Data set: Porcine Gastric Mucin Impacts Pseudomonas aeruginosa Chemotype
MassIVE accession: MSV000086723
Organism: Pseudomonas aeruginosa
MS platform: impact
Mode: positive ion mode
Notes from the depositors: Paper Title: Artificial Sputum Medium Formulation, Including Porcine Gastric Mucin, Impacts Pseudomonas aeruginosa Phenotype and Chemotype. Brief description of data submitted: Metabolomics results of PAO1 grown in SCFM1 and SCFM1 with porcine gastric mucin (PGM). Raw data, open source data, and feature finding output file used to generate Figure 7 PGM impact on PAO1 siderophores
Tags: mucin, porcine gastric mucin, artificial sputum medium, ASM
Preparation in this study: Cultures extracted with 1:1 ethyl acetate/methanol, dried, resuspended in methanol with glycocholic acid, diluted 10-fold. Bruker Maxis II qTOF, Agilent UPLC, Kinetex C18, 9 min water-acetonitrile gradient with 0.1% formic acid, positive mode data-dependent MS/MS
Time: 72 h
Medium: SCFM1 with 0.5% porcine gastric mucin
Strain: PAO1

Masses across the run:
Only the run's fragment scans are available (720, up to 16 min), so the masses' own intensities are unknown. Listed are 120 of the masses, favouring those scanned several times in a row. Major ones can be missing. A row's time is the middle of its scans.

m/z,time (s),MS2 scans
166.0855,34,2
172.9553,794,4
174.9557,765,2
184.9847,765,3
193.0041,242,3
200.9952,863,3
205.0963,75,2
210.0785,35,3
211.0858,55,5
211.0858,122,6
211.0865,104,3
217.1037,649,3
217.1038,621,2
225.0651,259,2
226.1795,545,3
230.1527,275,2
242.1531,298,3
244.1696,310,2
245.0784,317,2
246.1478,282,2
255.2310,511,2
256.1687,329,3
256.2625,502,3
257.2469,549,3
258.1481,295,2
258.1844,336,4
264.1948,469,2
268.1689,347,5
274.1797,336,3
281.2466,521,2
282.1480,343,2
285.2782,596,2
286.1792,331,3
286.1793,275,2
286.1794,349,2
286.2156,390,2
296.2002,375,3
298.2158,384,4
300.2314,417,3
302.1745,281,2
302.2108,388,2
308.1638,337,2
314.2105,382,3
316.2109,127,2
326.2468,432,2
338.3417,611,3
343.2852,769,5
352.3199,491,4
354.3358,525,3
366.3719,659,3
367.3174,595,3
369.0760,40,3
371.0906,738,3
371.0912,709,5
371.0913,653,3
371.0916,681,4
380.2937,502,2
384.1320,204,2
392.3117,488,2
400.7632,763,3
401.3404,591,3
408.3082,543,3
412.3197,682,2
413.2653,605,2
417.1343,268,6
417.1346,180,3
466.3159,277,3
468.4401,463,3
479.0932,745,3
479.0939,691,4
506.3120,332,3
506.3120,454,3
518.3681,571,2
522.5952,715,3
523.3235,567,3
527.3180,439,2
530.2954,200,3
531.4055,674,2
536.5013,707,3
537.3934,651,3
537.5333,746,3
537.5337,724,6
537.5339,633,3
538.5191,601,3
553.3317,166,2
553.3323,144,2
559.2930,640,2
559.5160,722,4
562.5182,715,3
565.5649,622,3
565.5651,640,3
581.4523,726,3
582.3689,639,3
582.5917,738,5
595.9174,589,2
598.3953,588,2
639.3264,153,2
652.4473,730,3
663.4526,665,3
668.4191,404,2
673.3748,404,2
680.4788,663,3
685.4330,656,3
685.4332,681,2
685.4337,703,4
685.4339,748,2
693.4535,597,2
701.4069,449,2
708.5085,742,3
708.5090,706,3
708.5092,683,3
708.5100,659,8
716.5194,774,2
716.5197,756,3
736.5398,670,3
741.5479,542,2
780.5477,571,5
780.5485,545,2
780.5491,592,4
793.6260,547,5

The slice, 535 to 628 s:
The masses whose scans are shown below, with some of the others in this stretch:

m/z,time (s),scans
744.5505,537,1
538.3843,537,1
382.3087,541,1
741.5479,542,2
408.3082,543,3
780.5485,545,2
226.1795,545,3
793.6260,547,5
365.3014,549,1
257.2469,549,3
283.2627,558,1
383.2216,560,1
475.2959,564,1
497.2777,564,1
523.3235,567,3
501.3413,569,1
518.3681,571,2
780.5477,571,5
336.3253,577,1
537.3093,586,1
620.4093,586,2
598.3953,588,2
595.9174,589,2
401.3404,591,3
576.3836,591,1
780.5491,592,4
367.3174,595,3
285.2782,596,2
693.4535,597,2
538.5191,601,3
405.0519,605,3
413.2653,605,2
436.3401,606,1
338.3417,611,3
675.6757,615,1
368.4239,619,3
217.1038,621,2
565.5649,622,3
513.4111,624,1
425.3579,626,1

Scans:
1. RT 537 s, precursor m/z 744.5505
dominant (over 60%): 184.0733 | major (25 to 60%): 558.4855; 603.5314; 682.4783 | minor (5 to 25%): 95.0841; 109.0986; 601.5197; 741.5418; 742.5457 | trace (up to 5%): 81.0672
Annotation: The ion is C41H79NO8P+. Estimated probability 0.98.

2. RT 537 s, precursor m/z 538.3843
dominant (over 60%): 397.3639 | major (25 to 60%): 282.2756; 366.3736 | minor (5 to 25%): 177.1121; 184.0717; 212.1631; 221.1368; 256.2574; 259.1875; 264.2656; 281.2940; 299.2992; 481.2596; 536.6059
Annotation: Fragments: 397.3639 C25H49O3+, 366.3736 C24H48NO+. Ion formula probably C27H57NO7P+. Estimated probability 0.80. Class: Glycerophospholipids.

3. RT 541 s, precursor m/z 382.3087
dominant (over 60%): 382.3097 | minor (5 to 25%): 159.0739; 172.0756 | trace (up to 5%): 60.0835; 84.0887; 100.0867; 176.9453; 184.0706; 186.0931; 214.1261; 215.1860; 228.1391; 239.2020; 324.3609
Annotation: Ion formula probably C26H40NO+.

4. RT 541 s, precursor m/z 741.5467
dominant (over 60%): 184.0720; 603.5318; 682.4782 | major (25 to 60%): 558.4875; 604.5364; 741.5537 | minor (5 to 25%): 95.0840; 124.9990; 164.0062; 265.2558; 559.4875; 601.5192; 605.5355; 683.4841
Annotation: Ion formula probably C39H79N2NaO7P+. This scan alone may not settle the call. Estimated probability 0.74.

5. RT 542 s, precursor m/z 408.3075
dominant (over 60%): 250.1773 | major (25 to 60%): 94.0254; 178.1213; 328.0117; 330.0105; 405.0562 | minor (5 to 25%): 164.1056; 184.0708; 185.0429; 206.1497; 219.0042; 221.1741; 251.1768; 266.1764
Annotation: C22H43NNaO4+; most likely C22H43NO4 as [M+Na]+. No structure assigned. This scan alone may not settle the call. Estimated probability 0.71.

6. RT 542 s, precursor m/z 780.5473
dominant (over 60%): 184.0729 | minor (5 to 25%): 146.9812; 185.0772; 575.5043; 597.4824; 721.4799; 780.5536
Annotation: Ion formula probably C42H80NNaO8P+. Estimated probability 0.62.

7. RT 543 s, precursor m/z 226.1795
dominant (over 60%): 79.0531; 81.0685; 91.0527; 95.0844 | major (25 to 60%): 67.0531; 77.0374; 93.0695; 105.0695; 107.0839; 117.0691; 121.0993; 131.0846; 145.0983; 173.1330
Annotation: Assigned ions: 131.0846 C10H11+, 95.0844 C7H11+, 93.0695 C7H9+, 81.0685 C6H9+, 79.0531 C6H7+, 77.0374 C6H5+. The ion is C13H24NO2+. Estimated probability 0.99.

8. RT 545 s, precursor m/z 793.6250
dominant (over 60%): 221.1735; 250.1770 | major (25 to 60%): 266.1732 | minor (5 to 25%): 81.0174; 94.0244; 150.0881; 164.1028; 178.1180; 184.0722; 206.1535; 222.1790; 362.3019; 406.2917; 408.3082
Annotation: Elutes with scan 5, and the two masses fit one molecule, C22H43NO4, as [M+Na]+ there and [2M+Na]+ here. The ion is then C44H86N2NaO8+.

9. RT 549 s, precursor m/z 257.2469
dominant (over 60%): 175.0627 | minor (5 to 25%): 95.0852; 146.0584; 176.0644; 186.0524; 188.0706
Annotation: C16H33O2+; most likely C16H32O2 as [M+H]+. No structure assigned. Some main peaks are unassigned, so the spectrum may be mixed.

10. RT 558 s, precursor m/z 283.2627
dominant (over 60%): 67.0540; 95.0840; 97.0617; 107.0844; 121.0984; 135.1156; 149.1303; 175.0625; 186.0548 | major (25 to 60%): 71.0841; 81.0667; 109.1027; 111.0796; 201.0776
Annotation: Fragment formulas: 135.1156 C10H15+, 111.0796 C7H11O+, 107.0844 C8H11+, 67.0540 C5H7+. C18H35O2+; most likely C18H34O2 as [M+H]+. No structure assigned. Some main peaks are unassigned, so the spectrum may be mixed.

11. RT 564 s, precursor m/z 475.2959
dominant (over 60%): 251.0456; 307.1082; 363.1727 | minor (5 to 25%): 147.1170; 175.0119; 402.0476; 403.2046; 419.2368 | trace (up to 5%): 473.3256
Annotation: Peaks explained: 363.1727 C20H28O4P+, 307.1082 C16H20O4P+, 251.0456 C12H12O4P+. [M+H]+ of C28H43O4P; best candidate, uncertain: bis(2,4-ditert-butylphenyl) hydrogen phosphate, CC(C)(C)c1ccc(OP(=O)(O)Oc2ccc(C(C)(C)C)cc2C(C)(C)C)c(C(C)(C)C)c1. Estimated probability 0.57.
Possible structures for C28H43O4P [M+H]+ (probability):
  bis(2,4-ditert-butylphenyl) hydrogen phosphate, CC(C)(C)c1ccc(OP(=O)(O)Oc2ccc(C(C)(C)C)cc2C(C)(C)C)c(C(C)(C)C)c1 0.57
  none of these 0.43

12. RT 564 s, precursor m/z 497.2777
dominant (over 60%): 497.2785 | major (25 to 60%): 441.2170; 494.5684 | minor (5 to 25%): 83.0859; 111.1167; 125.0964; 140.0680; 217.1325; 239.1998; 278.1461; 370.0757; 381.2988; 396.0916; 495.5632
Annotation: Comes out with scan 11, and the two masses fit one molecule, C28H43O4P, as [M+H]+ there and [M+Na]+ here. That would make the ion C28H43NaO4P+.

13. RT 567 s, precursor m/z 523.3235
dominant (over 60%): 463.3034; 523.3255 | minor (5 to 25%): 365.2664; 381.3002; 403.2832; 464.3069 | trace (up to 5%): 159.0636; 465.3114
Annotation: Mass differences fit C2H4O2 to 463.3034. Assigned ions: 403.2832 C25H39O4+, 381.3002 C23H41O4+, 159.0636 C7H11O4+. Tentatively 2,3-diacetyloxypropyl 12-acetyloxyoctadecanoate, CCCCCCC(CCCCCCCCCCC(=O)OCC(COC(C)=O)OC(C)=O)OC(C)=O or a related isomer (C27H48O8, [M+Na]+). Estimated probability 0.52.
Possible structures for C27H48O8 [M+Na]+ (probability):
  2,3-diacetyloxypropyl 12-acetyloxyoctadecanoate, CCCCCCC(CCCCCCCCCCC(=O)OCC(COC(C)=O)OC(C)=O)OC(C)=O 0.37
  1,3-diacetyloxypropan-2-yl 12-acetyloxyoctadecanoate, CCCCCCC(CCCCCCCCCCC(=O)OC(COC(C)=O)COC(C)=O)OC(C)=O 0.07
  CCCCCCCC(CCCCCCCCCC(=O)OCC(COC(C)=O)OC(C)=O)OC(C)=O 0.06
  2,3-diacetyloxypropyl 3-acetyloxyoctadecanoate, CCCCCCCCCCCCCCCC(CC(=O)OCC(COC(C)=O)OC(C)=O)OC(C)=O 0.03
  none of these 0.47

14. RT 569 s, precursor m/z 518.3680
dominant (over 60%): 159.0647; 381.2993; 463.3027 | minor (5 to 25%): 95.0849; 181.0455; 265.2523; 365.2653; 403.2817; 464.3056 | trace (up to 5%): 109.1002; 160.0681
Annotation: Appears at about the same time as scan 13, and together they fit one molecule, C27H48O8, as [M+Na]+ there and [M+NH4]+ here. That would make the ion C27H52NO8+.

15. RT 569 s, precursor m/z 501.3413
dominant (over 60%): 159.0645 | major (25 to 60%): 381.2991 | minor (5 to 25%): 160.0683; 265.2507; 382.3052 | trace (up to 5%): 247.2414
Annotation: Elutes with scan 13, and together they fit one molecule, C27H48O8, as [M+Na]+ there and [M+H]+ here. That would make the ion C27H49O8+.

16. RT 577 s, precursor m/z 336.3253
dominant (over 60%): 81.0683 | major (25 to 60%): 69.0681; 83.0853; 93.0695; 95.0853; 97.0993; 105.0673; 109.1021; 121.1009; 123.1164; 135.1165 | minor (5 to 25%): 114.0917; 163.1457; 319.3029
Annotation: Ion formula probably C22H42NO+. This scan alone may not settle the call.

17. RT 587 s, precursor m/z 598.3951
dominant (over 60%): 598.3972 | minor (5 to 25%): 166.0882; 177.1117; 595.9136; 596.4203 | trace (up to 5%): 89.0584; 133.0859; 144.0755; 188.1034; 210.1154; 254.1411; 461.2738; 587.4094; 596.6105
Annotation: Fragments with one fitting formula: 144.0755 C5H10N3O2+, 133.0859 C6H13O3+, 89.0584 C4H9O2+. Commonly read as 133.0859 (polyethylene glycol unit), 89.0584 (polyethylene glycol unit), though other structures fit.

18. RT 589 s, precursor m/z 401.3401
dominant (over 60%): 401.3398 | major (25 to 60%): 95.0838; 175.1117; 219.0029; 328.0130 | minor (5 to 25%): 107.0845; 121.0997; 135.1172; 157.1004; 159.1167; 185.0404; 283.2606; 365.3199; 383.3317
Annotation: Mass differences fit 2 H2O to 365.3199. Fragments: 175.1117 C12H15O+, 157.1004 C12H13+. C27H45O2+; most likely C27H44O2 as [M+H]+. No structure assigned. Estimated probability 0.98.

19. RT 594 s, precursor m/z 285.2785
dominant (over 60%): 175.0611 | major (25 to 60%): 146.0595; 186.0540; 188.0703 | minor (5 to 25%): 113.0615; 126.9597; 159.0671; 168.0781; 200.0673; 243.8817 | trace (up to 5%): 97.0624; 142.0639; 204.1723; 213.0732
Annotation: Ion formula probably C18H37O2+. Some main peaks are unassigned, so the spectrum may be mixed.

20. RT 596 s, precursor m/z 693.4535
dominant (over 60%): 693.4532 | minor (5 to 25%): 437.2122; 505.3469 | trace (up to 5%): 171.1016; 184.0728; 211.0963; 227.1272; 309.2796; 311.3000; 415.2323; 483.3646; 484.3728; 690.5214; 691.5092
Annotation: Fragments with one fitting formula: 171.1016 C9H15O3+.

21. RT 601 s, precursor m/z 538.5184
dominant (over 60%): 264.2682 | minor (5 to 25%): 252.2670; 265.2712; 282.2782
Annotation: Peaks explained: 282.2782 C18H36NO+, 264.2682 C18H34N+, 252.2670 C17H34N+. ceramide; Cer 18:1;O2/16:0; C34H67NO3; [M+H]+.

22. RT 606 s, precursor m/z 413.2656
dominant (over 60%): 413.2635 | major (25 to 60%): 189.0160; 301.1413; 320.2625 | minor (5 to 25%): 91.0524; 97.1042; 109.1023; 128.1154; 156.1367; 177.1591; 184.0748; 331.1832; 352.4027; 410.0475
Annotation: Fragment formulas: 301.1413 C16H22NaO4+, 189.0160 C8H6NaO4+. Tentatively Diisooctyl phthalate, CC(C)CCCCCOC(=O)c1ccccc1C(=O)OCCCCCC(C)C or a related isomer (C24H38O4, [M+Na]+). Estimated probability 0.56.

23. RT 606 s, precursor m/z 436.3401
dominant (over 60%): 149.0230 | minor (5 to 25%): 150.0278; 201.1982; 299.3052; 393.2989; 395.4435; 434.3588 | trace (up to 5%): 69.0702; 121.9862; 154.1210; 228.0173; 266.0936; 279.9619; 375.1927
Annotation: Assigned product ions: 393.2989 C24H41O4+, 149.0230 C8H5O3+, 69.0702 C5H9+. Ion formula probably C26H46NO4+. Estimated probability 0.87.

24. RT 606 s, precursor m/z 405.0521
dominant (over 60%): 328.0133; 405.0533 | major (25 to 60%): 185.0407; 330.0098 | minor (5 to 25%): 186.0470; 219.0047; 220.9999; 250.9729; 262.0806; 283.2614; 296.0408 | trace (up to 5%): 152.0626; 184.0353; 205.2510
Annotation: Fragment formulas: 250.9729 C12H8ClS2+, 185.0407 C12H9S+. C24H18ClS2+; most likely C24H18ClS2 as [M]+. No structure assigned. Estimated probability 0.84.
Possible structures for C24H18ClS2 [M]+ (probability):
  Clc1ccc(Sc2ccc([S+](c3ccccc3)c3ccccc3)cc2)cc1 (in silico) 0.18
  (4-chlorophenyl)-phenyl-(4-phenylsulfanylphenyl)sulfanium, Clc1ccc([S+](c2ccccc2)c2ccc(Sc3ccccc3)cc2)cc1 0.08
  none of these 0.74

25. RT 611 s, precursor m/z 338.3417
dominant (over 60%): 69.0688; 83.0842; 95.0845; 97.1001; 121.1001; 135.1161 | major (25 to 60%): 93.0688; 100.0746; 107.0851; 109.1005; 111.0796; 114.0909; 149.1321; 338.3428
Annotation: Fragment formulas: 135.1161 C10H15+, 121.1001 C9H13+, 97.1001 C7H13+, 83.0842 C6H11+. C22H44NO+; most likely C22H43NO as [M+H]+. No structure assigned. Estimated probability 0.94.

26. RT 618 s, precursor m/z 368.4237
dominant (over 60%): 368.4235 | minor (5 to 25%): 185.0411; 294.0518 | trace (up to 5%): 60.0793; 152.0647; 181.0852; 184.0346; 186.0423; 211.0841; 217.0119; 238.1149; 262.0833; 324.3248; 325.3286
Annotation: Ion formula probably C25H54N+. This scan alone may not settle the call.

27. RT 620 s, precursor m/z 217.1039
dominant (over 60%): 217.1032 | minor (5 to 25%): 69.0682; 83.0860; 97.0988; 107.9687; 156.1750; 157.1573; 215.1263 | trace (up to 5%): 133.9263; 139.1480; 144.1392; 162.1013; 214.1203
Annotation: Fragments with one fitting formula: 162.1013 C9H12N3+.

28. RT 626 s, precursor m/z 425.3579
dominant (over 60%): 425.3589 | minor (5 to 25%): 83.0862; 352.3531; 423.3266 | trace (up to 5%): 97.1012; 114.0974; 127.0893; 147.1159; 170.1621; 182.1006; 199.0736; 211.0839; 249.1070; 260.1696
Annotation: Fragments with one fitting formula: 147.1159 C11H15+, 97.1012 C7H13+, 83.0862 C6H11+.

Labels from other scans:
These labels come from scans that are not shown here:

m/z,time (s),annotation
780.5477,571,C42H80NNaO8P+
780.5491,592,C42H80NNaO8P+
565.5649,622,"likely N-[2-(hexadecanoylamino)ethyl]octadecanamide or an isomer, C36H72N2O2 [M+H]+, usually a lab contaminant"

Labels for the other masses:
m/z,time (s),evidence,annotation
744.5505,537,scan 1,C41H79NO8P+
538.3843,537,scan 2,tentatively C27H57NO7P+
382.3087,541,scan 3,tentatively C26H40NO+
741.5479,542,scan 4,tentatively C39H79N2NaO7P+
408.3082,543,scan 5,probably C22H43NO4 [M+Na]+
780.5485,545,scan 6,tentatively C42H80NNaO8P+
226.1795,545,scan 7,C13H24NO2+
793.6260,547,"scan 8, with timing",probably [2M+Na]+ of the molecule that gives 408.3082 (C22H43NO4)
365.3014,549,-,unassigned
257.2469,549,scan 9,probably C16H32O2 [M+H]+ (the spectrum may be mixed)
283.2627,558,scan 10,probably C18H34O2 [M+H]+ (the spectrum may be mixed)
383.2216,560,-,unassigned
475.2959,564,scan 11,"tentatively bis(2,4-ditert-butylphenyl) hydrogen phosphate, C28H43O4P [M+H]+, usually a lab contaminant"
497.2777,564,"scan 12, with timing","probably [M+Na]+ of the molecule that gives 475.2959 (C28H43O4P), usually a lab contaminant"
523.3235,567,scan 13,"tentatively 2,3-diacetyloxypropyl 12-acetyloxyoctadecanoate or an isomer, C27H48O8 [M+Na]+"
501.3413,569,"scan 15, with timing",probably [M+H]+ of the molecule that gives 523.3235 (C27H48O8)
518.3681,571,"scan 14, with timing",probably [M+NH4]+ of the molecule that gives 523.3235 (C27H48O8)
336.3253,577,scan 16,tentatively C22H42NO+
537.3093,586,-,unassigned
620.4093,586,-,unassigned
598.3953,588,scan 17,unassigned
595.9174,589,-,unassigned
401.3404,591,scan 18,probably C27H44O2 [M+H]+
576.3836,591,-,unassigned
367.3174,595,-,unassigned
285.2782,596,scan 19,tentatively C18H37O2+ (the spectrum may be mixed)
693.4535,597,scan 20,unassigned
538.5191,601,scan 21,"Cer 18:1;O2/16:0, C34H67NO3 [M+H]+"
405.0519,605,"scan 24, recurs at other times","probably C24H18ClS2 [M]+ (perhaps background, or a peak's tail)"
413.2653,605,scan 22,"tentatively Diisooctyl phthalate or an isomer, C24H38O4 [M+Na]+, usually a lab contaminant"
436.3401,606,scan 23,tentatively C26H46NO4+
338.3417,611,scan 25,probably C22H43NO [M+H]+
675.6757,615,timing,probably [2M+H]+ of the molecule that gives 338.3417 (C22H43NO)
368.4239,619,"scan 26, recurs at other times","tentatively C25H54N+ (perhaps background, or a peak's tail)"
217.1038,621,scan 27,unassigned
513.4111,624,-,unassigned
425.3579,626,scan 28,unassigned

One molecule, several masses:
- At 543 s, 2 masses probably come from one molecule, C22H43NO4: 408.3082 [M+Na]+ and 793.6260 [2M+Na]+.
- At 564 s, 2 masses probably come from one molecule, tentatively bis(2,4-ditert-butylphenyl) hydrogen phosphate (C28H43O4P), usually a lab contaminant: 475.2959 [M+H]+ and 497.2777 [M+Na]+.
- At 567 s, 3 masses probably come from one molecule, tentatively 2,3-diacetyloxypropyl 12-acetyloxyoctadecanoate or an isomer (C27H48O8): 523.3235 [M+Na]+, 501.3413 [M+H]+ and 518.3681 [M+NH4]+.
- At 611 s, 2 masses probably come from one molecule, C22H43NO: 338.3417 [M+H]+ and 675.6757 [2M+H]+.